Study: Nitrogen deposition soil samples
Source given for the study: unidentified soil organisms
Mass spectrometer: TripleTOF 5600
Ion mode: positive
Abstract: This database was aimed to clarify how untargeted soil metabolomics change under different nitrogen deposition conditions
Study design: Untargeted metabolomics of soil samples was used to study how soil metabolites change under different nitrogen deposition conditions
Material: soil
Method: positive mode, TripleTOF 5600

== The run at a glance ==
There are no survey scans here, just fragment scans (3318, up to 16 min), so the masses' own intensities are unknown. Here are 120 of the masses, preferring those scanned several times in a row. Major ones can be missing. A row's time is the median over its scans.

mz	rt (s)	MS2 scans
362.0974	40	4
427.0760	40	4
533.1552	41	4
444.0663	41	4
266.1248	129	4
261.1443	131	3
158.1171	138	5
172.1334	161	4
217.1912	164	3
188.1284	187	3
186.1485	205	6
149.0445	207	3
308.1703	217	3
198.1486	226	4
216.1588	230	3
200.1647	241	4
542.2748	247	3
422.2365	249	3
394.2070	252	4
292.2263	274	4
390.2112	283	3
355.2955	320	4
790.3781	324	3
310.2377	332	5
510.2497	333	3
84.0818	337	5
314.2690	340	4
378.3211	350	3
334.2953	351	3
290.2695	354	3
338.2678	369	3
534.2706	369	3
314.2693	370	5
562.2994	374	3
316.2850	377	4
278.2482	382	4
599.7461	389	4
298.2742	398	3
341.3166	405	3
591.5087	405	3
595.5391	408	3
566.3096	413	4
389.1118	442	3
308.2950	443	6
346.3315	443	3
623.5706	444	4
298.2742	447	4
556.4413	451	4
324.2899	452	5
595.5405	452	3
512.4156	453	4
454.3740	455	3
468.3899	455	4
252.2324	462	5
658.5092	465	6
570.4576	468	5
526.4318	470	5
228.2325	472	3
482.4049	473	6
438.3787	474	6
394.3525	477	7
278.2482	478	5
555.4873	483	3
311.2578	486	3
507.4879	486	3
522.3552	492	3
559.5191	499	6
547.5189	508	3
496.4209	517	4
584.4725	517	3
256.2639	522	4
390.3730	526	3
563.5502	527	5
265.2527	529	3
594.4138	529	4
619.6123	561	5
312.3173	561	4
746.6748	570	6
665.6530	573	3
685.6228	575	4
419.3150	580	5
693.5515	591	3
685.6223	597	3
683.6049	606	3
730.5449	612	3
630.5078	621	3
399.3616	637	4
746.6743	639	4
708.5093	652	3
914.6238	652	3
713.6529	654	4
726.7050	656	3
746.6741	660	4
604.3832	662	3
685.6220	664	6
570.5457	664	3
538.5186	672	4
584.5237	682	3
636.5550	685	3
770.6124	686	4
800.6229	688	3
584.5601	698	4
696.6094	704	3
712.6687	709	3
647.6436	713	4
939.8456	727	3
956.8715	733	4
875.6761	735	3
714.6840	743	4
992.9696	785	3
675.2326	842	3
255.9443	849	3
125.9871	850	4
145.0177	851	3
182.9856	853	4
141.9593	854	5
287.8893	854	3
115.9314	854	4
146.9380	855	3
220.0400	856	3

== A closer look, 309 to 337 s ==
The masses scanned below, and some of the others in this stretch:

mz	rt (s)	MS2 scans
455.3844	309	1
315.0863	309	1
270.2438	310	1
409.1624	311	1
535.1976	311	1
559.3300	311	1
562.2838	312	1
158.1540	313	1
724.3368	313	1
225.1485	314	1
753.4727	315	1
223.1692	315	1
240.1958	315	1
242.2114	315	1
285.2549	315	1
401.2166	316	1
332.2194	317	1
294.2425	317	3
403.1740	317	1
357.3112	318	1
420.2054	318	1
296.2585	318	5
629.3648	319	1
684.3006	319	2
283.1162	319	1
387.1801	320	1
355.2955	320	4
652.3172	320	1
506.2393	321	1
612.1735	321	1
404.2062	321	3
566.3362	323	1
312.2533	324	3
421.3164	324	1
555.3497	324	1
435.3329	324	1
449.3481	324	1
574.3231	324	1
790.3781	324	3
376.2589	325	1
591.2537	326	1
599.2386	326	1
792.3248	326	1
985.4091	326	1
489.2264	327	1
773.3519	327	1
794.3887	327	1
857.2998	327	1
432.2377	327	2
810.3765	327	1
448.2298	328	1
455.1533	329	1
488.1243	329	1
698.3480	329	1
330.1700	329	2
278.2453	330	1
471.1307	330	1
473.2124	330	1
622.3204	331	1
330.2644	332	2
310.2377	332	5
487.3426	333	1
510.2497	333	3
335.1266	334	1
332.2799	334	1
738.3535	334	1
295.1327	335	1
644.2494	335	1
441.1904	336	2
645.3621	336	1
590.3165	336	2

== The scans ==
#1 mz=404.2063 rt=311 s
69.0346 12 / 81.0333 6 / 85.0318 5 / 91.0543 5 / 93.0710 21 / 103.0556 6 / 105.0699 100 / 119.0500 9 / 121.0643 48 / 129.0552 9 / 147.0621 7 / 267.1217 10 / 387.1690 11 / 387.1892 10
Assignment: Ion formula C22H30NO6+; adduct and structure open.
Peak assignments: 69.0346 = C4H5O+; 81.0333 = C5H5O+; 91.0543 = C7H7+; 93.0710 = C7H9+; 103.0556 = C8H7+; 105.0699 = C8H9+; 119.0500 = C8H7O+; 121.0643 = C8H9O+; 129.0552 = C6H9O3+; 267.1217 = C14H19O5+

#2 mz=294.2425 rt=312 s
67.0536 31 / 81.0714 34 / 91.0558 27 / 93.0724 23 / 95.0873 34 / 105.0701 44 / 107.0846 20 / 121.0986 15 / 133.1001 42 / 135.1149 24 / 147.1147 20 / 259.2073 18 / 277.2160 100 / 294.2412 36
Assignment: Ion formula C18H32NO2+; adduct and structure open.
Peak assignments: 67.0536 = C5H7+; 81.0714 = C6H9+; 91.0558 = C7H7+; 105.0701 = C8H9+; 107.0846 = C8H11+; 133.1001 = C10H13+; 259.2073 = C18H27O+ loss of H2O + NH3; 277.2160 = C18H29O2+ loss of NH3; 294.2412 = precursor

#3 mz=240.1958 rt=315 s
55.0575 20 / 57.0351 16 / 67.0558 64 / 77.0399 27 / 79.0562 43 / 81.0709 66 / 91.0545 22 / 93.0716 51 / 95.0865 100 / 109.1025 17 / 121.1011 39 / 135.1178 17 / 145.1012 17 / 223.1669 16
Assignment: Ion formula C14H26NO2+; adduct and structure open.
Peak assignments: 57.0351 = C3H5O+; 67.0558 = C5H7+; 77.0399 = C6H5+; 81.0709 = C6H9+; 91.0545 = C7H7+; 93.0716 = C7H9+; 95.0865 = C7H11+; 109.1025 = C8H13+; 121.1011 = C9H13+; 135.1178 = C10H15+; 145.1012 = C11H13+

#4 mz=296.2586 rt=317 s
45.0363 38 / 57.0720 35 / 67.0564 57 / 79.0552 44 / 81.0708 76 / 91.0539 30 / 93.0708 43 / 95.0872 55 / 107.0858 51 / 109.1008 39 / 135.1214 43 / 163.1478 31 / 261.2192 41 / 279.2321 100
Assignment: Ion formula C18H34NO2+; adduct and structure open.
Peak assignments: 79.0552 = C6H7+; 81.0708 = C6H9+; 91.0539 = C7H7+; 93.0708 = C7H9+; 95.0872 = C7H11+; 107.0858 = C8H11+; 109.1008 = C8H13+; 163.1478 = C12H19+; 261.2192 = C18H29O+ loss of H2O + NH3; 279.2321 = C18H31O2+ loss of NH3

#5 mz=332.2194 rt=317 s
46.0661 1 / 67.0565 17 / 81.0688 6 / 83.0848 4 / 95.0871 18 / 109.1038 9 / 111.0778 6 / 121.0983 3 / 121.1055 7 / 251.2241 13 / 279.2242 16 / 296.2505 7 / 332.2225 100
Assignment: Ion formula C18H31NNaO3+; adduct and structure open. Another ion of the same compound would help confirm this.

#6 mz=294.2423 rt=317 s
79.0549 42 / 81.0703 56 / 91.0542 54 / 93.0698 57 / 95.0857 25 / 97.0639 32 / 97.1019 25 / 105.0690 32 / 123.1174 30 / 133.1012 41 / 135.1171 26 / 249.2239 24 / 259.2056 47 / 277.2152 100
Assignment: Ion formula C18H32NO2+; adduct and structure open.
Peak assignments: 79.0549 = C6H7+; 81.0703 = C6H9+; 91.0542 = C7H7+; 93.0698 = C7H9+; 95.0857 = C7H11+; 97.0639 = C6H9O+; 97.1019 = C7H13+; 105.0690 = C8H9+; 123.1174 = C9H15+; 133.1012 = C10H13+; 135.1171 = C10H15+; 249.2239 = C17H29O+ loss of CH3NO; 259.2056 = C18H27O+ loss of H2O + NH3; 277.2152 = C18H29O2+ loss of NH3

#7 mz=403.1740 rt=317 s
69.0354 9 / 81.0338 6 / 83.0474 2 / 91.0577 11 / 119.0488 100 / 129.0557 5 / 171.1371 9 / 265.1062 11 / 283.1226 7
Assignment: Ion formula probably C22H27O7+. Another ion of the same compound would help confirm this.
Peak assignments: 81.0338 = C5H5O+; 119.0488 = C8H7O+; 129.0557 = C6H9O3+; 171.1371 = C10H19O2+; 265.1062 = C14H17O5+

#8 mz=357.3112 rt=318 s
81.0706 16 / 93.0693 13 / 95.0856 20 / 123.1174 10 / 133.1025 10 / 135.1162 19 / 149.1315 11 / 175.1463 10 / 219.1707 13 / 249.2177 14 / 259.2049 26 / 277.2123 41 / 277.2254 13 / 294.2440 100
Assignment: Fragments with one fitting formula: 123.1174 C9H15+, 81.0706 C6H9+. No confident formula. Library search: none.

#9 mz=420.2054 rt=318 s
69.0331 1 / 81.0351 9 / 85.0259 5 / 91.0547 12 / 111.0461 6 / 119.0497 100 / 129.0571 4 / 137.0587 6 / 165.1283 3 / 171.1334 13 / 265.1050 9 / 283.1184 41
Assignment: C22H30NO7+; most likely C22H26O7 as [M+NH4]+. No structure assigned.
Peak assignments: 81.0351 = C5H5O+; 91.0547 = C7H7+; 119.0497 = C8H7O+; 137.0587 = C8H9O2+; 265.1050 = C14H17O5+; 283.1184 = C14H19O6+

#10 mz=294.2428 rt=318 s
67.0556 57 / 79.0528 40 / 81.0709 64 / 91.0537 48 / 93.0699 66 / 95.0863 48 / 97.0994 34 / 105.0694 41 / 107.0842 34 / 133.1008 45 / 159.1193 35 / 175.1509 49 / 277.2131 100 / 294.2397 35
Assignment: Ion formula C18H32NO2+; adduct and structure open.
Peak assignments: 67.0556 = C5H7+; 81.0709 = C6H9+; 91.0537 = C7H7+; 93.0699 = C7H9+; 95.0863 = C7H11+; 105.0694 = C8H9+; 107.0842 = C8H11+; 133.1008 = C10H13+

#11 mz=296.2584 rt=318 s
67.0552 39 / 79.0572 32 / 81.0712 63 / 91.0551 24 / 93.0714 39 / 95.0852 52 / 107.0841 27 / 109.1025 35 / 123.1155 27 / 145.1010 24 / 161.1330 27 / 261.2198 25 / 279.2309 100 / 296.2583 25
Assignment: Ion formula C18H34NO2+; adduct and structure open.
Peak assignments: 67.0552 = C5H7+; 81.0712 = C6H9+; 91.0551 = C7H7+; 93.0714 = C7H9+; 95.0852 = C7H11+; 109.1025 = C8H13+; 123.1155 = C9H15+; 145.1010 = C11H13+; 161.1330 = C12H17+; 261.2198 = C18H29O+ loss of H2O + NH3; 279.2309 = C18H31O2+ loss of NH3; 296.2583 = precursor

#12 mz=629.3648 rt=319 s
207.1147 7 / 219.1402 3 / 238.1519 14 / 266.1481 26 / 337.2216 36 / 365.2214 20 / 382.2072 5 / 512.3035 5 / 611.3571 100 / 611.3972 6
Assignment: Neutral losses: H2O to 611.3571. Tentative formulas, best first: C31H53N2O11+, score 0.26. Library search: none.

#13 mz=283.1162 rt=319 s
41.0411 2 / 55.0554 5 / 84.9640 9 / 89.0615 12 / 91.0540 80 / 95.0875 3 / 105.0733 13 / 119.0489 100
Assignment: Tentative formulas, best first: C14H19O6+, score 0.34; C18H19OS+, score 0.16. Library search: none.

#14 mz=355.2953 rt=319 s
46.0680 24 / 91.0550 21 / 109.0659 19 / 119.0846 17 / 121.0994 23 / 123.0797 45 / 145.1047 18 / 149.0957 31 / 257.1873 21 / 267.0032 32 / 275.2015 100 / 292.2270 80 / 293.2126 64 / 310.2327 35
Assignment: Ion formula probably C20H39N2O3+. Another ion of the same compound would help confirm this.

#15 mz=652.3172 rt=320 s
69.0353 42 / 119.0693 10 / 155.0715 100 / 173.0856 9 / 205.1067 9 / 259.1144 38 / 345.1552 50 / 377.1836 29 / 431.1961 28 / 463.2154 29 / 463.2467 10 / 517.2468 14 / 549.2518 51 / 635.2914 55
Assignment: C29H50NO15+; most likely C29H46O15 as [M+NH4]+. No structure assigned. This scan alone may not settle the call.
Peak assignments: 119.0693 = C5H11O3+; 155.0715 = C8H11O3+; 205.1067 = C9H17O5+; 259.1144 = C19H15O+; 345.1552 = C16H25O8+; 377.1836 = C17H29O9+; 431.1961 = C20H31O10+; 463.2154 = C21H35O11+; 549.2518 = C25H41O13+; 635.2914 = C29H47O15+ loss of NH3
Candidates for C29H46O15 [M+NH4]+, with the chance of each: COC(=O)CC(C)OC(=O)CC(C)OC(=O)CC(C)OC(=O)CC(C)OC(=O)CC(C)OC(=O)CC(C)OC(=O)CC(C)O (in silico): 10%; not listed: 90%

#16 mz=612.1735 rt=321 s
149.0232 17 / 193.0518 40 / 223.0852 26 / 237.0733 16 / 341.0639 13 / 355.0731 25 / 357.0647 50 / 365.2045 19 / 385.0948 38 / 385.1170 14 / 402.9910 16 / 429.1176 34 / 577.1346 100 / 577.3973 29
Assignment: Ion formula probably C30H30NO13+.
Peak assignments: 149.0232 = C8H5O3+; 341.0639 = C18H13O7+; 429.1176 = C22H21O9+; 577.1346 = C30H25O12+ loss of H2O + NH3

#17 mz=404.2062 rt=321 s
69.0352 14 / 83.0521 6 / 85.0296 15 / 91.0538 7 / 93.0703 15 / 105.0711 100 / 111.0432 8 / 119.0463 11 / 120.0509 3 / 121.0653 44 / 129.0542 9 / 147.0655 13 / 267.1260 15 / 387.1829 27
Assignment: Ion formula C22H30NO6+; adduct and structure open.
Peak assignments: 85.0296 = C4H5O2+; 91.0538 = C7H7+; 93.0703 = C7H9+; 105.0711 = C8H9+; 111.0432 = C6H7O2+; 121.0653 = C8H9O+; 129.0542 = C6H9O3+; 147.0655 = C6H11O4+; 387.1829 = C22H27O6+ loss of NH3

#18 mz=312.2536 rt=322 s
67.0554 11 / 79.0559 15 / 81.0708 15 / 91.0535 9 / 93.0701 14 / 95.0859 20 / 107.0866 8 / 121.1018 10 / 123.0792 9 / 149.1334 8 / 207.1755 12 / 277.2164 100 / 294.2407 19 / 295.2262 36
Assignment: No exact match. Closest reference: 5-(1,2,4a,5-tetramethyl-7-oxo-3,4,8,8a-tetrahydro-2H-naphthalen-1-yl)-3-methylpentanoic acid, CC1=CC(=O)CC2C1(C)CCC(C)C2(C)CCC(C)CC(=O)O ([M+NH4]+ 338.2690), shifted by -26.0157 (-C2H2). So [M+NH4]+ of C18H30O3. The formula is firmer than the structure.
Peak assignments: 67.0554 = C5H7+; 79.0559 = C6H7+; 81.0708 = C6H9+; 91.0535 = C7H7+; 93.0701 = C7H9+; 95.0859 = C7H11+; 107.0866 = C8H11+; 121.1018 = C9H13+; 123.0792 = C8H11O+; 149.1334 = C11H17+; 277.2164 = C18H29O2+ loss of H2O + NH3; 295.2262 = C18H31O3+ loss of NH3

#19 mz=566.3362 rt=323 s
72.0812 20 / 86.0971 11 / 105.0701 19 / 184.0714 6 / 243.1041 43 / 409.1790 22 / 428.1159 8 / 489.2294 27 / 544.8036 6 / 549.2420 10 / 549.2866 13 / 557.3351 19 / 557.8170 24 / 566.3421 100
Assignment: Fragments with one fitting formula: 105.0701 C8H9+, 86.0971 C5H12N+, 72.0812 C4H10N+. No confident formula. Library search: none.

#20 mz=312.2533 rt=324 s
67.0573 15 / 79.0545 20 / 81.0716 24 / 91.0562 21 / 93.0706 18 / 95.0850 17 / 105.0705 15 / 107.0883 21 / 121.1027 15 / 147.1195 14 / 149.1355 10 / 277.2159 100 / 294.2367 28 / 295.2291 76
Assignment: C18H34NO3+; most likely C18H30O3 as [M+NH4]+. No structure assigned.
Peak assignments: 79.0545 = C6H7+; 93.0706 = C7H9+; 95.0850 = C7H11+; 105.0705 = C8H9+; 121.1027 = C9H13+; 277.2159 = C18H29O2+ loss of H2O + NH3; 295.2291 = C18H31O3+ loss of NH3

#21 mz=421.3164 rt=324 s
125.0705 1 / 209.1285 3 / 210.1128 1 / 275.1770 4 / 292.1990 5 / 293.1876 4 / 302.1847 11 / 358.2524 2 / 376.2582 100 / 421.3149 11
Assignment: Ion formula probably C22H45O7+. May be an in-source fragment. Much of the strong signal is not assigned to this ion.

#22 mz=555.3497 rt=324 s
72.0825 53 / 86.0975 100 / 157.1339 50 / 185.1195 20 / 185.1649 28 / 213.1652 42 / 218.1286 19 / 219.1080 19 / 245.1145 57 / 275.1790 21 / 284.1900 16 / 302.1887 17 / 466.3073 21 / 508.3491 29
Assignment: Fragments with one fitting formula: 86.0975 C5H12N+, 72.0825 C4H10N+. Possible markers: 86.0975 (leucine or isoleucine immonium). No confident formula. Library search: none.

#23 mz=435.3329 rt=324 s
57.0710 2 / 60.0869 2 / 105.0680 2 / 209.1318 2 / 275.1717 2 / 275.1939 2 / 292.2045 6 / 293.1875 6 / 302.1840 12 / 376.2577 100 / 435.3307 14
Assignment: Neutral losses: C3H9N to 376.2577. Tentative formulas, best first: C24H43N4O3+, score 0.21. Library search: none.

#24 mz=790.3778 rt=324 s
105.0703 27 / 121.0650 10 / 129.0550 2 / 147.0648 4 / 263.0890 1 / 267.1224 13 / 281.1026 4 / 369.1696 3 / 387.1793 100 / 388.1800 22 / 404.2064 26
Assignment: Ion formula probably C44H56NO12+. Another ion of the same compound would help confirm this.
Peak assignments: 105.0703 = C8H9+; 121.0650 = C8H9O+; 267.1224 = C14H19O5+; 281.1026 = C14H17O6+; 387.1793 = C22H27O6+; 404.2064 = C22H30NO6+

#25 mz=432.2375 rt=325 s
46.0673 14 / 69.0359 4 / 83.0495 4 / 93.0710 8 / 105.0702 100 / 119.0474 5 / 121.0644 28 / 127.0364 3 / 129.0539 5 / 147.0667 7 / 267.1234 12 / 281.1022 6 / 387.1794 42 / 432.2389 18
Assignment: Ion formula probably C24H34NO6+.
Peak assignments: 93.0710 = C7H9+; 105.0702 = C8H9+; 121.0644 = C8H9O+; 129.0539 = C6H9O3+; 147.0667 = C6H11O4+; 267.1234 = C14H19O5+; 281.1022 = C14H17O6+; 387.1794 = C22H27O6+ loss of C2H7N; 432.2389 = precursor

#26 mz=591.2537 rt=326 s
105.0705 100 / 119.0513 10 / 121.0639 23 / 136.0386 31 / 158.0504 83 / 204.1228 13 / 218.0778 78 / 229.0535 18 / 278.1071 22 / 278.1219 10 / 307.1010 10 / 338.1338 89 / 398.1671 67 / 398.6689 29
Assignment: Fragments with one fitting formula: 105.0705 C8H9+. No confident formula. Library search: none.

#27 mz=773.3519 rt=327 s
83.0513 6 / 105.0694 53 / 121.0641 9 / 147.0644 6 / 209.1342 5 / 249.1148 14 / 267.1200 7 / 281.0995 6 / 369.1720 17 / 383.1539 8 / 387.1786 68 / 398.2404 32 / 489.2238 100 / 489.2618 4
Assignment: Ion formula probably C44H53O12+. Another ion of the same compound would help confirm this.
Peak assignments: 105.0694 = C8H9+; 121.0641 = C8H9O+; 147.0644 = C6H11O4+; 209.1342 = C16H17+; 249.1148 = C14H17O4+; 369.1720 = C22H25O5+; 383.1539 = C15H27O11+; 489.2238 = C30H33O6+

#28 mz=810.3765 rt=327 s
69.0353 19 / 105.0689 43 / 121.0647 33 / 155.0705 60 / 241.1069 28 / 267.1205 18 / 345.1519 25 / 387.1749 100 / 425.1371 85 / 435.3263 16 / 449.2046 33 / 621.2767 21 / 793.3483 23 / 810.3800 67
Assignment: Ion formula probably C36H60NO19+.
Peak assignments: 105.0689 = C8H9+; 121.0647 = C8H9O+; 155.0705 = C8H11O3+; 241.1069 = C12H17O5+; 387.1749 = C29H23O+; 435.3263 = C30H43O2+; 449.2046 = C20H33O11+; 621.2767 = C28H45O15+; 793.3483 = C36H57O19+ loss of NH3; 810.3800 = precursor

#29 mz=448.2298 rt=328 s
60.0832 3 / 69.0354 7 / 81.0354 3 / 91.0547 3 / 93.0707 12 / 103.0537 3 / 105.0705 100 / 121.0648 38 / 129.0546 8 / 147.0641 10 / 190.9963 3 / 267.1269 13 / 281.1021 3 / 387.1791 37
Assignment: Fragments with one fitting formula: 105.0705 C8H9+, 93.0707 C7H9+. Tentative formulas, best first: C24H34NO7+, score 0.17. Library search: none.

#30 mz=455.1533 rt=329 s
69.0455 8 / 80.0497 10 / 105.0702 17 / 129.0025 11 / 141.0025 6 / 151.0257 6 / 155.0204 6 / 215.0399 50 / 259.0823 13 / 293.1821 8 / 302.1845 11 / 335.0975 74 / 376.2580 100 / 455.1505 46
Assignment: Fragments with one fitting formula: 105.0702 C8H9+, 80.0497 C5H6N+, 69.0455 C3H5N2+. No confident formula. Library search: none.

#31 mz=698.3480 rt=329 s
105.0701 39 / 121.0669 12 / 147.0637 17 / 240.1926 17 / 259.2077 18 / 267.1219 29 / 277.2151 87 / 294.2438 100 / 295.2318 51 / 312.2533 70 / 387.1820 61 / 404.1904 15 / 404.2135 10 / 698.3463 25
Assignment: Fragments with one fitting formula: 105.0701 C8H9+. No confident formula. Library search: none.

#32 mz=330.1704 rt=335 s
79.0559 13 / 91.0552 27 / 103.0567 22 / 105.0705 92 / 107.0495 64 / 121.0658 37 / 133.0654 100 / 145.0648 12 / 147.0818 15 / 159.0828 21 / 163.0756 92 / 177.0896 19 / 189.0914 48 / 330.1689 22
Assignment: C19H20O4, [M+NH4]+: 2,2`-{Methylenebis[(4,1-phenylene)oxymethylene]}bis(oxirane) or an isomer (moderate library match). c1cc(OCC2CO2)ccc1Cc1ccc(OCC2CO2)cc1.
Peak assignments: 79.0559 = C6H7+; 91.0552 = C7H7+; 107.0495 = C7H7O+; 121.0658 = C8H9O+; 133.0654 = C9H9O+; 145.0648 = C10H9O+; 147.0818 = C10H11O+; 163.0756 = C10H11O2+; 189.0914 = C12H13O2+; 330.1689 = precursor

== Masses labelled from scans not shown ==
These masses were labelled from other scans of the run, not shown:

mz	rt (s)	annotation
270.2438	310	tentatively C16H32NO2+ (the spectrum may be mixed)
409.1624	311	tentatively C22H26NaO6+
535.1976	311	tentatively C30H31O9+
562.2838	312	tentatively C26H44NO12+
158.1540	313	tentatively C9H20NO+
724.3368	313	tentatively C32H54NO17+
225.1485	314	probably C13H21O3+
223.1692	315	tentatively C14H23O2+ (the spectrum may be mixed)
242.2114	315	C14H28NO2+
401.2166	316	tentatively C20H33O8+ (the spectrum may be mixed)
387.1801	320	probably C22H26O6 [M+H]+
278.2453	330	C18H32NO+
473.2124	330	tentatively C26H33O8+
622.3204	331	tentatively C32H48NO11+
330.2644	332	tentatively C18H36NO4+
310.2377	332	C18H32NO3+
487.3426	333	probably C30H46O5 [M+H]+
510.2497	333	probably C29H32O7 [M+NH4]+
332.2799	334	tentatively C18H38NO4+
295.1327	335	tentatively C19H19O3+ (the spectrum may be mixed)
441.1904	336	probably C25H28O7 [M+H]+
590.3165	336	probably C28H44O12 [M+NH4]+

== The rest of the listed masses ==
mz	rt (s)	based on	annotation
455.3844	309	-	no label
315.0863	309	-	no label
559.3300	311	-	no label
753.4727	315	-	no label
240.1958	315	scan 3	C14H26NO2+
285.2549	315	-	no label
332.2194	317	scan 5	probably C18H31NNaO3+
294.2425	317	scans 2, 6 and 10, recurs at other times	C18H32NO2+ (perhaps background, or a peak's tail)
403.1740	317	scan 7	tentatively C22H27O7+
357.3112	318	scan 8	no label
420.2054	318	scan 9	probably C22H26O7 [M+NH4]+
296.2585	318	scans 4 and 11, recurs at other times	C18H34NO2+ (perhaps background, or a peak's tail)
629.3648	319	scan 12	no label
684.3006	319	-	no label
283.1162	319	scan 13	no label
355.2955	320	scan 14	tentatively C20H39N2O3+
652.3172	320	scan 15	probably C29H46O15 [M+NH4]+
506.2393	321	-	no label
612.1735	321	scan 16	tentatively C30H30NO13+
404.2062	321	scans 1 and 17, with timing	probably [M+NH4]+ of the molecule that gives 387.1801 (C22H26O6)
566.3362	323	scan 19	no label
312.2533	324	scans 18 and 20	probably C18H30O3 [M+NH4]+
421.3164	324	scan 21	tentatively C22H45O7+ (the spectrum may be mixed)
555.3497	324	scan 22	no label
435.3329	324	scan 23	no label
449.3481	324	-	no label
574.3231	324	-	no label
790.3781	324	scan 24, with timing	probably [2M+NH4]+ of the molecule that gives 387.1801 (C22H26O6)
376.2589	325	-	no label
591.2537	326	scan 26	no label
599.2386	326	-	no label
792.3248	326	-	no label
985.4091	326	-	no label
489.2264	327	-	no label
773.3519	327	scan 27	tentatively C44H53O12+
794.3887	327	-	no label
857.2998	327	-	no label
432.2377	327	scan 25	tentatively C24H34NO6+
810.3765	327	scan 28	tentatively C36H60NO19+
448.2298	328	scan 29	no label
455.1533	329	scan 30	no label
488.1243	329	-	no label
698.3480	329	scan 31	no label
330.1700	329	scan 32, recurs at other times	tentatively 2,2`-{Methylenebis[(4,1-phenylene)oxymethylene]}bis(oxirane) or an isomer, C19H20O4 [M+NH4]+, usually a lab contaminant (perhaps background, or a peak's tail)
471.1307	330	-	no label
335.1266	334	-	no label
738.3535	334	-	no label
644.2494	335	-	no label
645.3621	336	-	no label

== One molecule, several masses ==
- At 320 s, 3 masses probably come from one molecule, C22H26O6: 387.1801 [M+H]+, 404.2062 [M+NH4]+ and 790.3781 [2M+NH4]+.